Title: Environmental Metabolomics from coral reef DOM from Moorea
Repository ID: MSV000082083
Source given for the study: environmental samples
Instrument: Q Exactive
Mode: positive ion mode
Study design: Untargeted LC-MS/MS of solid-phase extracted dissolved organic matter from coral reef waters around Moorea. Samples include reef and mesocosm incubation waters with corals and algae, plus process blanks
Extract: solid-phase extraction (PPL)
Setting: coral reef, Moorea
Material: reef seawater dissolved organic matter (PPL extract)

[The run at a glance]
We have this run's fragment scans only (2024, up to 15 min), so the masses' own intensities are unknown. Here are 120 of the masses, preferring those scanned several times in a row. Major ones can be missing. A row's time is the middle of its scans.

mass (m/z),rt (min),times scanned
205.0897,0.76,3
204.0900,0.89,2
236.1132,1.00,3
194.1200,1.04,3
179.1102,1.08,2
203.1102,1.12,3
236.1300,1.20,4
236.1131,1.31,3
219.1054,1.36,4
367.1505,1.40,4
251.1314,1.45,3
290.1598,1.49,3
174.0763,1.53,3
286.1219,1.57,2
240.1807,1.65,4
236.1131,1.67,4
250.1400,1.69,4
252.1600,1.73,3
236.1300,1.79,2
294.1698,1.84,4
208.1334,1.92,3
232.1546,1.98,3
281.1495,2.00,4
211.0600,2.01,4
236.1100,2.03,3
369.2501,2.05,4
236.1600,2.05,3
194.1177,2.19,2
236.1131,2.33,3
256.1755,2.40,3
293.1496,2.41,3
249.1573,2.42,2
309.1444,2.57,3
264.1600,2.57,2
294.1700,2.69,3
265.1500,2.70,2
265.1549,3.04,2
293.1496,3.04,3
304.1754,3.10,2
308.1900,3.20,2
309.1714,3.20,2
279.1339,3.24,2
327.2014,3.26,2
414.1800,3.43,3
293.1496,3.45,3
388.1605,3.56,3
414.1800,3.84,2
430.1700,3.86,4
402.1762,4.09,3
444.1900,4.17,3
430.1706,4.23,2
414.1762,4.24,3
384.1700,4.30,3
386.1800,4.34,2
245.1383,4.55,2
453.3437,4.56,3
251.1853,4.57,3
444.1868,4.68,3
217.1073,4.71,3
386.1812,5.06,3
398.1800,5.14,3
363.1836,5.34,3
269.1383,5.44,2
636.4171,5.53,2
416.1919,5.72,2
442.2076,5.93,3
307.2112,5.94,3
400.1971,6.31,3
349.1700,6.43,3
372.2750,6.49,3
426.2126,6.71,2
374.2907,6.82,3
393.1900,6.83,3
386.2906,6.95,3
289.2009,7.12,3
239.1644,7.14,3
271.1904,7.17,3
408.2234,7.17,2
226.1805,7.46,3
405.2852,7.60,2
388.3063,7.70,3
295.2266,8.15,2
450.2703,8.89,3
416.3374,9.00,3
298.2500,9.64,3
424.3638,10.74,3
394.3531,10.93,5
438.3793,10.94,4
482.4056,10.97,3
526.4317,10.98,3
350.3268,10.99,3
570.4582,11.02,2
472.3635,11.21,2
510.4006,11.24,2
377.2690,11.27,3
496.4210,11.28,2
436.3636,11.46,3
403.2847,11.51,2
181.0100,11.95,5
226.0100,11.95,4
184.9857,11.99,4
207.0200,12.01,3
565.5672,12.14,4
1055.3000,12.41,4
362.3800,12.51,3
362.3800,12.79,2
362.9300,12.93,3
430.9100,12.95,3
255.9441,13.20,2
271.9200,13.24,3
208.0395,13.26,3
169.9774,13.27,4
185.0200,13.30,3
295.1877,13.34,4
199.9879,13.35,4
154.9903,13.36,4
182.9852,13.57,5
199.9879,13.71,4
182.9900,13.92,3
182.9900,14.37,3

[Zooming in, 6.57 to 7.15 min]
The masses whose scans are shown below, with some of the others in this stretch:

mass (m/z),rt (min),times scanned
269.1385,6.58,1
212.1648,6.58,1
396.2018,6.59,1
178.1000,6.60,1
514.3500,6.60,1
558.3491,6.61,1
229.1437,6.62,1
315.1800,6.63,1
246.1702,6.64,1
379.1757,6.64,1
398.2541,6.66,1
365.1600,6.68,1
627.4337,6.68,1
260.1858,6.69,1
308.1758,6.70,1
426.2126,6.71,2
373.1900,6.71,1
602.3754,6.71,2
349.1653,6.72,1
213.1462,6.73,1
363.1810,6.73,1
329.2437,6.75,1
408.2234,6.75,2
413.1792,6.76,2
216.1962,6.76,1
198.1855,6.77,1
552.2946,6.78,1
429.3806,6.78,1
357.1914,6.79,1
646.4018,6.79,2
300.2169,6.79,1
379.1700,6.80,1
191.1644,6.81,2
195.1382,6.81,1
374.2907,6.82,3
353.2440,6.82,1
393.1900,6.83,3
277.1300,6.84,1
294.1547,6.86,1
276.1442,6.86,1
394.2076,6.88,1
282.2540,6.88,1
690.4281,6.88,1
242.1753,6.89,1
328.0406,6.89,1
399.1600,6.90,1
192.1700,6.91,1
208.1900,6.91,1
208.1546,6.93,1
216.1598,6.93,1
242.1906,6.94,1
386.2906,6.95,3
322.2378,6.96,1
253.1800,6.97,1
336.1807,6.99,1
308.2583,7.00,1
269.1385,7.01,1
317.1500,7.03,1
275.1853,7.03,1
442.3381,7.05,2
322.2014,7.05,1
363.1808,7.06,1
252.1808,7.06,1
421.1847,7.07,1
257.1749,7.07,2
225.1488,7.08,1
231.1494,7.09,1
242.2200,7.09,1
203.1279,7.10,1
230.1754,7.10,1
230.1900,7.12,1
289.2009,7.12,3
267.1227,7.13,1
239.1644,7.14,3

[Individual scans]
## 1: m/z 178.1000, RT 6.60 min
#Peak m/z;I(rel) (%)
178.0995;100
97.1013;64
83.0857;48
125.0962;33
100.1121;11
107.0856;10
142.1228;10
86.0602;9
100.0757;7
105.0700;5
[M+H]+ of C8H16ClNO; best candidate, uncertain: 8-chlorooctanamide, NC(=O)CCCCCCCCl. Estimated probability 0.64. Likely class: Fatty Acyls.
Possible structures for C8H16ClNO [M+H]+ (probability): 8-chlorooctanamide, NC(=O)CCCCCCCCl (0.64); other (0.36)
Assigned peaks: 83.0857: C6H11+ loss of C2H6ClNO; 86.0602: C4H8NO+ loss of C4H9Cl; 97.1013: C7H13+ loss of CH4ClNO; 100.0757: C5H10NO+ loss of C3H7Cl; 100.1121: C6H14N+ loss of C2H3ClO; 142.1228: C8H16NO+ loss of HCl; 178.0995: C8H17ClNO+ (precursor)

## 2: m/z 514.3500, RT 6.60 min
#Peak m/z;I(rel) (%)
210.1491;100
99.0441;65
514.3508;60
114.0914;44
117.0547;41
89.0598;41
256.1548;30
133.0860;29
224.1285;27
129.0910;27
[M+H]+ of C26H47N3O7; a weak lead is COC(=O)CCCCCNC(=O)CCCCCNC(=O)CCCCCNC(=O)CCCCC(=O)OC or something close to it. Estimated probability 0.51. Likely class: Fatty Acyls.
Possible structures for C26H47N3O7 [M+H]+ (probability): COC(=O)CCCCCNC(=O)CCCCCNC(=O)CCCCCNC(=O)CCCCC(=O)OC (0.27); other (0.73)
Assigned peaks: 99.0441: C5H7O2+; 114.0914: C6H12NO+; 117.0547: C5H9O3+; 129.0910: C7H13O2+; 210.1491: C12H20NO2+; 224.1285: C12H18NO3+; 256.1548: C13H22NO4+; 514.3508: C26H48N3O7+ (precursor)

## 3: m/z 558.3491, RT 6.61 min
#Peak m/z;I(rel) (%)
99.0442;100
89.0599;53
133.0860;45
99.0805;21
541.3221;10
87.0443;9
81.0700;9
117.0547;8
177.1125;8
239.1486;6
Likely formula C25H48O12 ([M+NH4]+, ion C25H52NO12+). Estimated probability 0.97.
Assigned peaks: 81.0700: C6H9+; 87.0443: C4H7O2+; 89.0599: C4H9O2+; 99.0442: C5H7O2+; 99.0805: C6H11O+; 117.0547: C5H9O3+; 133.0860: C6H13O3+; 177.1125: C8H17O4+; 239.1486: C10H23O6+; 541.3221: C25H49O12+ loss of NH3

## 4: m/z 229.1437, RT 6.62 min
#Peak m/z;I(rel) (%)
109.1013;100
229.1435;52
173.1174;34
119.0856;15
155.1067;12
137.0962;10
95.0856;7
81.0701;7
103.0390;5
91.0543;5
Likely formula C12H20O4 ([M+H]+, ion C12H21O4+). Estimated probability 0.92.
Assigned peaks: 81.0701: C6H9+; 91.0543: C7H7+; 95.0856: C7H11+; 103.0390: C4H7O3+; 109.1013: C8H13+; 119.0856: C9H11+; 137.0962: C9H13O+ loss of C3H8O3; 155.1067: C9H15O2+ loss of C3H6O2; 173.1174: C9H17O3+ loss of C3H4O; 229.1435: C12H21O4+ (precursor)

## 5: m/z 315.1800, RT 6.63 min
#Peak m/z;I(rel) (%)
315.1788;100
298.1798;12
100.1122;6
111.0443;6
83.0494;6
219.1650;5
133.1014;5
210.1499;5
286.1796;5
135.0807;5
Likely formula C16H26O6 ([M+H]+, ion C16H27O6+). This scan alone may not settle the call. Estimated probability 0.79.
Assigned peaks: 83.0494: C5H7O+; 111.0443: C6H7O2+; 133.1014: C10H13+; 135.0807: C9H11O+; 315.1788: C16H27O6+ (precursor)

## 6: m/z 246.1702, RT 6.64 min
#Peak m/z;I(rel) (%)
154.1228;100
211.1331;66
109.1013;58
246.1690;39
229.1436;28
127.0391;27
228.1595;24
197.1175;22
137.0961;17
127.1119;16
Elutes with scan 4, and the two masses fit one molecule, C12H20O4, as [M+H]+ there and [M+NH4]+ here. So this ion is probably C12H24NO4+.
Assigned peaks: 109.1013: C8H13+; 127.0391: C6H7O3+; 127.1119: C8H15O+; 137.0961: C9H13O+; 154.1228: C9H16NO+ loss of C3H8O3; 197.1175: C11H17O3+; 211.1331: C12H19O3+ loss of H2O + NH3; 228.1595: C12H22NO3+ loss of H2O; 229.1436: C12H21O4+ loss of NH3; 246.1690: C12H24NO4+ (precursor)

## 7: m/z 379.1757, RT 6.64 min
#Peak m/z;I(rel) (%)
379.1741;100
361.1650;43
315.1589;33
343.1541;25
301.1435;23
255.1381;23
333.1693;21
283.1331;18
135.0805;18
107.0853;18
The ion is C20H27O7+. Estimated probability 1.00.
Assigned peaks: 107.0853: C8H11+; 135.0805: C9H11O+; 255.1381: C17H19O2+; 283.1331: C18H19O3+; 301.1435: C18H21O4+ loss of C2H6O3; 315.1589: C19H23O4+ loss of CH2O2 + H2O; 333.1693: C19H25O5+ loss of CH2O2; 343.1541: C20H23O5+ loss of 2 H2O; 361.1650: C20H25O6+ loss of H2O; 379.1741: C20H27O7+ (precursor)

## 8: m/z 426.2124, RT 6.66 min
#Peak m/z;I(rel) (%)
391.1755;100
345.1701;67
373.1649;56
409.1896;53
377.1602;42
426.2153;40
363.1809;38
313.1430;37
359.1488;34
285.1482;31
The ion is C21H32NO8+. Estimated probability 1.00.
Assigned peaks: 285.1482: C18H21O3+; 313.1430: C19H21O4+; 345.1701: C20H25O5+; 359.1488: C20H23O6+; 363.1809: C20H27O6+ loss of CH5NO2; 373.1649: C21H25O6+ loss of 2 H2O + NH3; 377.1602: C20H25O7+; 391.1755: C21H27O7+ loss of H2O + NH3; 426.2153: C21H32NO8+ (precursor)

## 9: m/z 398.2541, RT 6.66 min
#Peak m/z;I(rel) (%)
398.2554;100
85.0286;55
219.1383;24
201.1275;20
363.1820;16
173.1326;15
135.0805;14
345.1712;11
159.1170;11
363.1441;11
Level 3: CAR 14:3;O2 | C21H35NO6 | [M+H]+. The places of the oxygens and of any double bond are not determined.
Assigned peaks: 85.0286: C4H5O2+; 135.0805: C9H11O+; 159.1170: C12H15+; 173.1326: C13H17+; 201.1275: C14H17O+; 219.1383: C14H19O2+; 398.2554: C21H36NO6+ (precursor)

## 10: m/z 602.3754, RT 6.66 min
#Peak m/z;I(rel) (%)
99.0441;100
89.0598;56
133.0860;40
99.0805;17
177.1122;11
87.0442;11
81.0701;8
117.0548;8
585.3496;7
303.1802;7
Likely formula C27H52O13 ([M+NH4]+, ion C27H56NO13+). Estimated probability 1.00.
Assigned peaks: 81.0701: C6H9+; 87.0442: C4H7O2+; 89.0598: C4H9O2+; 99.0441: C5H7O2+; 99.0805: C6H11O+; 117.0548: C5H9O3+; 133.0860: C6H13O3+; 177.1122: C8H17O4+; 303.1802: C15H27O6+; 585.3496: C27H53O13+ loss of NH3

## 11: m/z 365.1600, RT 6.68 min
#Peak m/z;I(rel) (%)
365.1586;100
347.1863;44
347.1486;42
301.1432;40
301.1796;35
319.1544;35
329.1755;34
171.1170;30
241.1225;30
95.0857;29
Likely formula C19H24O7 ([M+H]+, ion C19H25O7+). Estimated probability 0.85.
Assigned peaks: 95.0857: C7H11+; 171.1170: C13H15+; 241.1225: C16H17O2+; 301.1432: C18H21O4+ loss of CH2O2 + H2O; 319.1544: C18H23O5+ loss of CH2O2; 347.1486: C19H23O6+ loss of H2O; 365.1586: C19H25O7+ (precursor)

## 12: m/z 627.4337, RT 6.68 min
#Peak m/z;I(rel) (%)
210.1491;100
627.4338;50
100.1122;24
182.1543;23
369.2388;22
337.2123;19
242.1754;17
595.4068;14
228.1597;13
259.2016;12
Likely formula C32H58N4O8 ([M+H]+, ion C32H59N4O8+). Estimated probability 0.99. Likely class: Fatty Acyls.
Assigned peaks: 100.1122: C6H14N+; 182.1543: C11H20NO+; 210.1491: C12H20NO2+; 228.1597: C12H22NO3+; 242.1754: C13H24NO3+; 259.2016: C13H27N2O3+; 337.2123: C18H29N2O4+; 369.2388: C19H33N2O5+; 595.4068: C31H55N4O7+ loss of CH4O; 627.4338: C32H59N4O8+ (precursor)

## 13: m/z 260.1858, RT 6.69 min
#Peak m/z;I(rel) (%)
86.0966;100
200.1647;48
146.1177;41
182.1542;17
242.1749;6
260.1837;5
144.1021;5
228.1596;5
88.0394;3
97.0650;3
The ion is C13H26NO4+. Estimated probability 1.00. Likely class: Carboxylic acids and derivatives.
Assigned peaks: 86.0966: C5H12N+; 144.1021: C7H14NO2+; 146.1177: C7H16NO2+; 182.1542: C11H20NO+ loss of C2H6O3; 200.1647: C11H22NO2+ loss of C2H4O2; 228.1596: C12H22NO3+ loss of CH4O; 242.1749: C13H24NO3+ loss of H2O; 260.1837: C13H26NO4+ (precursor)

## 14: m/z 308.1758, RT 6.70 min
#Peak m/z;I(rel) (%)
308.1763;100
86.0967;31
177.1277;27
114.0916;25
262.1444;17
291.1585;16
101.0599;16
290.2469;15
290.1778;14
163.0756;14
The ion is C19H22N3O+. This scan alone may not settle the call.

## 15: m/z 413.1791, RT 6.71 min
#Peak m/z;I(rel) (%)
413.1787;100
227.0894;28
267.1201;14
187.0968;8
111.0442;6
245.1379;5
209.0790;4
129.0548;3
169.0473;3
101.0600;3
Likely formula C18H30O9 ([M+Na]+, ion C18H30NaO9+). Estimated probability 0.94.
Assigned peaks: 101.0600: C5H9O2+; 111.0442: C6H7O2+; 129.0548: C6H9O3+; 169.0473: C6H10NaO4+; 187.0968: C9H15O4+; 209.0790: C9H14NaO4+; 227.0894: C9H16NaO5+; 245.1379: C12H21O5+; 267.1201: C12H20NaO5+; 413.1787: C18H30NaO9+ (precursor)

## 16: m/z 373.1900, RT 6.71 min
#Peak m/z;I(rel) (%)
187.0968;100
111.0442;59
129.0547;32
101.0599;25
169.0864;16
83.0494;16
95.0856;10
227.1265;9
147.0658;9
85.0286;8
The ion at 187.0968 would be the monomer if this is a proton-bound dimer. Low-mass fragments fit 169.0864 C9H13O3+, 129.0547 C6H9O3+, 111.0442 C6H7O2+, 101.0599 C5H9O2+, 95.0856 C7H11+, 85.0286 C4H5O2+, 83.0494 C5H7O+.

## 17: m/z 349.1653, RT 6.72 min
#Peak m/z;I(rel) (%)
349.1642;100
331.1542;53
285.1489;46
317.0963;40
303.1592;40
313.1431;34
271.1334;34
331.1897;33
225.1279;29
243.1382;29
Likely formula C19H24O6 ([M+H]+, ion C19H25O6+). Estimated probability 0.86.
Assigned peaks: 225.1279: C16H17O+; 243.1382: C16H19O2+; 271.1334: C17H19O3+ loss of C2H6O3; 285.1489: C18H21O3+ loss of CH2O2 + H2O; 303.1592: C18H23O4+ loss of CH2O2; 313.1431: C19H21O4+ loss of 2 H2O; 331.1542: C19H23O5+ loss of H2O; 349.1642: C19H25O6+ (precursor)

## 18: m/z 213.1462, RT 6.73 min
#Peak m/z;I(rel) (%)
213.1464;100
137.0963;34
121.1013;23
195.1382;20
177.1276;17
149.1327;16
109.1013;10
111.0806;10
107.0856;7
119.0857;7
The ion is C10H22NaO3+. Another ion of the same compound would help confirm this.

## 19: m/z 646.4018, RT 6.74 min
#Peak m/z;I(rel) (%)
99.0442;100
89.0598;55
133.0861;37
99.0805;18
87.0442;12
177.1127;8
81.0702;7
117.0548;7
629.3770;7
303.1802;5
Likely formula C29H56O14 ([M+NH4]+, ion C29H60NO14+). Estimated probability 0.99. Likely class: Carboxylic acids and derivatives.
Possible structures for C29H56O14 [M+NH4]+ (probability): C#CCOCCOCCOCCOCCOCCOCCOCCOCCOCCOCCOCCOCCOCCO (0.21); other (0.79)
Assigned peaks: 81.0702: C6H9+; 87.0442: C4H7O2+; 89.0598: C4H9O2+; 99.0442: C5H7O2+; 99.0805: C6H11O+; 117.0548: C5H9O3+; 133.0861: C6H13O3+; 177.1127: C8H17O4+; 303.1802: C15H27O6+; 629.3770: C29H57O14+ loss of NH3

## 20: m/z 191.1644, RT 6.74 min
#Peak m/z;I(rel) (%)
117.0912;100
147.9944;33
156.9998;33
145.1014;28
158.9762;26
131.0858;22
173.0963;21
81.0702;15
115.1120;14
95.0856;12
Low-mass fragments fit 117.0912 C6H13O2+, 115.1120 C7H15O+.

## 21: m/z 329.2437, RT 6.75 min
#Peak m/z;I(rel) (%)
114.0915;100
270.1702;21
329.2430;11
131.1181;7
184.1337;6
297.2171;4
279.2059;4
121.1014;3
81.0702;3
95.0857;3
Likely formula C17H32N2O4 ([M+H]+, ion C17H33N2O4+). Estimated probability 0.81.
Possible structures for C17H32N2O4 [M+H]+ (probability): CC(=O)NCCCCNC(=O)CCCCCCCCCC(=O)O (in silico) (0.21); other (0.79)
Assigned peaks: 114.0915: C6H12NO+; 131.1181: C6H15N2O+; 184.1337: C10H18NO2+; 270.1702: C14H24NO4+ loss of C3H9N; 297.2171: C16H29N2O3+ loss of CH4O; 329.2430: C17H33N2O4+ (precursor)

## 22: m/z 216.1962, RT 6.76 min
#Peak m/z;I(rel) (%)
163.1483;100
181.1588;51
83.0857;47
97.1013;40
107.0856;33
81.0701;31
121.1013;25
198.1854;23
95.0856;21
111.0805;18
The ion is C12H26NO2+. Estimated probability 1.00.
Assigned peaks: 81.0701: C6H9+; 83.0857: C6H11+; 95.0856: C7H11+; 97.1013: C7H13+; 107.0856: C8H11+; 111.0805: C7H11O+; 121.1013: C9H13+; 163.1483: C12H19+ loss of 2 H2O + NH3; 181.1588: C12H21O+ loss of H2O + NH3; 198.1854: C12H24NO+ loss of H2O

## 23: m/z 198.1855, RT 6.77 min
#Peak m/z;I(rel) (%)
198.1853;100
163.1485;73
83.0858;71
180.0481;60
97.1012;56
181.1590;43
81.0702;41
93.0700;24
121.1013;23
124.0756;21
The ion is C12H24NO+. Estimated probability 0.99.
Assigned peaks: 81.0702: C6H9+; 83.0858: C6H11+; 93.0700: C7H9+; 97.1012: C7H13+; 121.1013: C9H13+; 163.1485: C12H19+ loss of H2O + NH3; 181.1590: C12H21O+ loss of NH3; 198.1853: C12H24NO+ (precursor)

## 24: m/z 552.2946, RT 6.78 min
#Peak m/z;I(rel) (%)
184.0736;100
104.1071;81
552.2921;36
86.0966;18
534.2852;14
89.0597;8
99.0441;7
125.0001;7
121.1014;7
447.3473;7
Neutral losses: H2O to 534.2852. Ranked ion formulas (unconfirmed): C32H42NO7+ 0.70. If C32H42NO7+: peaks explained: 534.2852 C32H40NO6+, 121.1014 C9H13+, 104.1071 C5H14NO+, 99.0441 C5H7O2+, 86.0966 C5H12N+.

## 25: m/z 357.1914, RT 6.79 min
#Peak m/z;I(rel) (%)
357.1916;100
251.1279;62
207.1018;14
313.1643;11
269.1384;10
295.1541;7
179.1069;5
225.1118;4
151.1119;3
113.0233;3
Ion formula probably C18H29O7+. Another ion of the same compound would help confirm this. Estimated probability 0.85.
Assigned peaks: 113.0233: C5H5O3+; 151.1119: C10H15O+; 179.1069: C11H15O2+; 207.1018: C12H15O3+; 225.1118: C12H17O4+; 251.1279: C14H19O4+; 269.1384: C14H21O5+ loss of C4H8O2; 295.1541: C16H23O5+ loss of C2H6O2; 313.1643: C16H25O6+ loss of C2H4O; 357.1916: C18H29O7+ (precursor)

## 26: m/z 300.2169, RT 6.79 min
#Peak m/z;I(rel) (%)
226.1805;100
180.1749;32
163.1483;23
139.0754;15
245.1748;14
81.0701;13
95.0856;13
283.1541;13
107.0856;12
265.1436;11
Likely formula C16H29NO4 ([M+H]+, ion C16H30NO4+). Estimated probability 0.74.
Assigned peaks: 81.0701: C6H9+; 95.0856: C7H11+; 107.0856: C8H11+; 139.0754: C8H11O2+; 163.1483: C12H19+; 180.1749: C12H22N+; 226.1805: C13H24NO2+ loss of C3H6O2; 245.1748: C13H25O4+ loss of C3H5N

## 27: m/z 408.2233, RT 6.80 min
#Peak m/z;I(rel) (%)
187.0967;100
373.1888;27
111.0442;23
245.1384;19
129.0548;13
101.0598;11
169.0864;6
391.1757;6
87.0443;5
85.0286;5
Appears at about the same time as scan 15, and the two masses fit one molecule, C18H30O9, as [M+Na]+ there and [M+NH4]+ here. That would make the ion C18H34NO9+.
Possible structures for C18H30O9 [M+NH4]+ (probability): CC(COC(=O)CCCCC(=O)O)OCC(C)OC(=O)CCCCC(=O)O (0.19); CC(COCC(C)OC(=O)CCCCC(=O)O)OC(=O)CCCCC(=O)O (in silico) (0.08); other (0.73)
Assigned peaks: 85.0286: C4H5O2+; 87.0443: C4H7O2+; 101.0598: C5H9O2+; 111.0442: C6H7O2+; 129.0548: C6H9O3+; 169.0864: C9H13O3+; 187.0967: C9H15O4+; 245.1384: C12H21O5+

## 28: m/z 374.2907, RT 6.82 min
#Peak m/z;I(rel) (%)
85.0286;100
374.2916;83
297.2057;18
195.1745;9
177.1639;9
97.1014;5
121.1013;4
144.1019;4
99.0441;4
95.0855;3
CAR 13:0;O, C20H39NO5, [M+H]+; acylcarnitine by its class-specific fragments.
Assigned peaks: 85.0286: C4H5O2+; 97.1014: C7H13+; 121.1013: C9H13+; 144.1019: C7H14NO2+; 177.1639: C13H21+; 195.1745: C13H23O+; 297.2057: C17H29O4+; 374.2916: C20H40NO5+ (precursor)

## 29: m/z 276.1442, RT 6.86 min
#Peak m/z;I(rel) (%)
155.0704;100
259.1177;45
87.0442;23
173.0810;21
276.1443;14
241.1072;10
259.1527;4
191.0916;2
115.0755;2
The ion is C12H22NO6+. Estimated probability 1.00.
Assigned peaks: 87.0442: C4H7O2+; 155.0704: C8H11O3+; 173.0810: C8H13O4+; 241.1072: C12H17O5+ loss of H2O + NH3; 259.1177: C12H19O6+ loss of NH3; 276.1443: C12H22NO6+ (precursor)

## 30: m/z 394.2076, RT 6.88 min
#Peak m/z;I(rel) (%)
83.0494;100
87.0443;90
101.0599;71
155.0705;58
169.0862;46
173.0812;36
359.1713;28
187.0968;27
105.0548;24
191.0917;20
Likely formula C17H28O9 ([M+NH4]+, ion C17H32NO9+). Estimated probability 0.98.
Possible structures for C17H28O9 [M+NH4]+ (probability): CCC(O)CC(=O)OC(C)CC(=O)OC(C)CC(=O)OC(C)CC(=O)O (in silico) (0.09); COC(=O)CC(C)OC(=O)CC(C)OC(=O)CC(C)OC(=O)CC(C)O (in silico) (0.03); other (0.88)
Assigned peaks: 83.0494: C5H7O+; 87.0443: C4H7O2+; 101.0599: C5H9O2+; 105.0548: C4H9O3+; 155.0705: C8H11O3+; 169.0862: C9H13O3+; 173.0812: C8H13O4+; 187.0968: C9H15O4+; 191.0917: C8H15O5+; 359.1713: C17H27O8+ loss of H2O + NH3

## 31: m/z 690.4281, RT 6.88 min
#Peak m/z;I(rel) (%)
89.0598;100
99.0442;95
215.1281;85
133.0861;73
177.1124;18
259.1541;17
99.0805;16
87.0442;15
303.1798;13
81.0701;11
Likely formula C31H60O15 ([M+NH4]+, ion C31H64NO15+). Estimated probability 0.95.
Possible structures for C31H60O15 [M+NH4]+ (probability): C#CCOCCOCCOCCOCCOCCOCCOCCOCCOCCOCCOCCOCCOCCOCCO (0.18); C=CC(=O)OCCOCCOCCOCCOCCOCCOCCOCCOCCOCCOCCOCCOCCOCC (0.06); other (0.76)
Assigned peaks: 81.0701: C6H9+; 87.0442: C4H7O2+; 89.0598: C4H9O2+; 99.0442: C5H7O2+; 99.0805: C6H11O+; 133.0861: C6H13O3+; 177.1124: C8H17O4+; 215.1281: C11H19O4+; 259.1541: C13H23O5+; 303.1798: C15H27O6+

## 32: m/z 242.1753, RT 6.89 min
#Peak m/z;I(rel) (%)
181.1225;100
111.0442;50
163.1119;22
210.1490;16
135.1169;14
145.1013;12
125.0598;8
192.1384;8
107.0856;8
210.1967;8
The ion is C13H24NO3+. Estimated probability 1.00.
Assigned peaks: 107.0856: C8H11+; 111.0442: C6H7O2+; 125.0598: C7H9O2+; 135.1169: C10H15+; 145.1013: C11H13+; 163.1119: C11H15O+; 181.1225: C11H17O2+ loss of C2H7NO; 192.1384: C12H18NO+; 210.1490: C12H20NO2+ loss of CH4O

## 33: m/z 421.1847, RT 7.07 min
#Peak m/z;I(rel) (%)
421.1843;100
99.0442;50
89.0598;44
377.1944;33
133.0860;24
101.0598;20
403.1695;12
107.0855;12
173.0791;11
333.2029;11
Likely formula C22H28O8 ([M+H]+, ion C22H29O8+). This scan alone may not settle the call. Estimated probability 0.71.
Assigned peaks: 89.0598: C4H9O2+; 99.0442: C5H7O2+; 101.0598: C5H9O2+; 107.0855: C8H11+; 133.0860: C6H13O3+; 421.1843: C22H29O8+ (precursor)

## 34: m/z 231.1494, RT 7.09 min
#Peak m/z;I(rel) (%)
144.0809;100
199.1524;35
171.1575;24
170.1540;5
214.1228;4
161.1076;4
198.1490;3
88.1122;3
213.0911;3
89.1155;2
Likely formula C14H18N2O ([M+H]+, ion C14H19N2O+). Estimated probability 0.90. Likely class: Indoles and derivatives.
Assigned peaks: 144.0809: C10H10N+ loss of C4H9NO; 161.1076: C10H13N2+ loss of C4H6O; 214.1228: C14H16NO+ loss of NH3

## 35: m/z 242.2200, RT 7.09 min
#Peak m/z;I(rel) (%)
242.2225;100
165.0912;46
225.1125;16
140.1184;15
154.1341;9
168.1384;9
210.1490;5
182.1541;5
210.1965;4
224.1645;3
Not annotated.

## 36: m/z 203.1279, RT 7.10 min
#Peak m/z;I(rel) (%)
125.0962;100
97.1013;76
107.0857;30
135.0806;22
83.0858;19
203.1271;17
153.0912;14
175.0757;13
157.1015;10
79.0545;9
[M+H]+ of C10H18O4; a weak lead is COC(=O)CCCCCCCC(=O)O or something close to it. Estimated probability 0.51.
Possible structures for C10H18O4 [M+H]+ (probability): COC(=O)CCCCCCCC(=O)O (0.39); Sebacic acid, O=C(O)CCCCCCCCC(=O)O (0.09); other (0.52)
Assigned peaks: 79.0545: C6H7+; 83.0858: C6H11+; 97.1013: C7H13+; 107.0857: C8H11+; 125.0962: C8H13O+ loss of C2H6O3; 135.0806: C9H11O+; 153.0912: C9H13O2+; 203.1271: C10H19O4+ (precursor)

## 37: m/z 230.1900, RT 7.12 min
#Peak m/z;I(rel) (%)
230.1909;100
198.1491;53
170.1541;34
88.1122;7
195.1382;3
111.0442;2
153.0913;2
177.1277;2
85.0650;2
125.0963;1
Low-mass fragments fit 88.1122 C5H14N+.

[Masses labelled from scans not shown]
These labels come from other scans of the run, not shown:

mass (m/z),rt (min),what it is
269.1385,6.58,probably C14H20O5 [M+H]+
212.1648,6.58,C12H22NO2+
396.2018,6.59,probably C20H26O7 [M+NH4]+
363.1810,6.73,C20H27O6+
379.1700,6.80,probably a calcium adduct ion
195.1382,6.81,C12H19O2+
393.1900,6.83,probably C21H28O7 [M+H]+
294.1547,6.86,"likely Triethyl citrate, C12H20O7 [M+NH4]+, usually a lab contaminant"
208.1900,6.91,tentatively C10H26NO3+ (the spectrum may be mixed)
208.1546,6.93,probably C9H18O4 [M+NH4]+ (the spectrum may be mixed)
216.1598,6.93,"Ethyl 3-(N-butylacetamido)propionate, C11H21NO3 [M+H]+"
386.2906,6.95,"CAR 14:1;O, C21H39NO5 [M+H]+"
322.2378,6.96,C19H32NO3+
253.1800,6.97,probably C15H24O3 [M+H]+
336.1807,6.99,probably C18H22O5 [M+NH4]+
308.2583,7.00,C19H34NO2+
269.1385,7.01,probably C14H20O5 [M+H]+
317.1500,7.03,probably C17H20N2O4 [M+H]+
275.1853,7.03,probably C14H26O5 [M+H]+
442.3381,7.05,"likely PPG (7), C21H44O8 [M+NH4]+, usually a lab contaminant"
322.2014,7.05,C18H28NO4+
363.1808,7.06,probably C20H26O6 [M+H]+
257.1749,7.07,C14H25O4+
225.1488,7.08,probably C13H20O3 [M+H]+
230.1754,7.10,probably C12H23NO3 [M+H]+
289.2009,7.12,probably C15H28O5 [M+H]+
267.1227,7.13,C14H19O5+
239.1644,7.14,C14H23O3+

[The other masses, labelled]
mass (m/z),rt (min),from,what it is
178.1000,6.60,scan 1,"tentatively 8-chlorooctanamide, C8H16ClNO [M+H]+"
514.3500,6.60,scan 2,"tentatively COC(=O)CCCCCNC(=O)CCCCCNC(=O)CCCCCNC(=O)CCCCC(=O)OC or an isomer, C26H47N3O7 [M+H]+, usually a lab contaminant"
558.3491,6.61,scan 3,"probably C25H48O12 [M+NH4]+, in a PEG-type series, so probably a contaminant"
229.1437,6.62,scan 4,probably C12H20O4 [M+H]+
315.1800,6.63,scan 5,probably C16H26O6 [M+H]+
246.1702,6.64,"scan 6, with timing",probably [M+NH4]+ of the molecule that gives 229.1437 (C12H20O4)
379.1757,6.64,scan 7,C20H27O7+
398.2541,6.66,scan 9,"CAR 14:3;O2, C21H35NO6 [M+H]+"
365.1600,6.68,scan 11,probably C19H24O7 [M+H]+
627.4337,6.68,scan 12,probably C32H58N4O8 [M+H]+
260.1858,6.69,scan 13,C13H26NO4+
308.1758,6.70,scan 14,probably C19H22N3O+
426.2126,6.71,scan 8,C21H32NO8+
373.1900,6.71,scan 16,no label
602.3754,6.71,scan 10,"probably C27H52O13 [M+NH4]+, in a PEG-type series, so probably a contaminant"
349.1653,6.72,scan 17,probably C19H24O6 [M+H]+
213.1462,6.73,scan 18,probably C10H22NaO3+
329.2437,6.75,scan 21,probably C17H32N2O4 [M+H]+
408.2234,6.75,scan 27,probably C18H30O9 [M+NH4]+
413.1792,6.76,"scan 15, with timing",probably [M+Na]+ of the molecule that gives 408.2234 (C18H30O9)
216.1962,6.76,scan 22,C12H26NO2+
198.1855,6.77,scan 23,C12H24NO+
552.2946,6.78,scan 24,no label
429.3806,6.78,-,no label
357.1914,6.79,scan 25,tentatively C18H29O7+
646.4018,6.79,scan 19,"probably C29H56O14 [M+NH4]+, in a PEG-type series, so probably a contaminant"
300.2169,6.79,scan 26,probably C16H29NO4 [M+H]+
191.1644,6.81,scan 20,no label
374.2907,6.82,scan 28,"CAR 13:0;O, C20H39NO5 [M+H]+"
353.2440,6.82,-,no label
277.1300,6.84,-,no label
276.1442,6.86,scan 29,C12H22NO6+
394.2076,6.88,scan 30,probably C17H28O9 [M+NH4]+
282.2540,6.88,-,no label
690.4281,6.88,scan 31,"probably C31H60O15 [M+NH4]+, in a PEG-type series, so probably a contaminant"
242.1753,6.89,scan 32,C13H24NO3+
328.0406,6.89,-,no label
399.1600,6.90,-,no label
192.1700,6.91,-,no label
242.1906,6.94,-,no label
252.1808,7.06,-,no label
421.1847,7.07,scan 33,probably C22H28O8 [M+H]+
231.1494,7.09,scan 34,probably C14H18N2O [M+H]+
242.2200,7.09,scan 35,no label
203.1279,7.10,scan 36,"tentatively COC(=O)CCCCCCCC(=O)O or an isomer, C10H18O4 [M+H]+"
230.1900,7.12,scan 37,no label

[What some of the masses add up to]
- At 6.62 min, 2 masses probably come from one molecule, C12H20O4: 229.1437 [M+H]+ and 246.1702 [M+NH4]+.
- At 6.75 min, 2 masses probably come from one molecule, C18H30O9: 408.2234 [M+NH4]+ and 413.1792 [M+Na]+.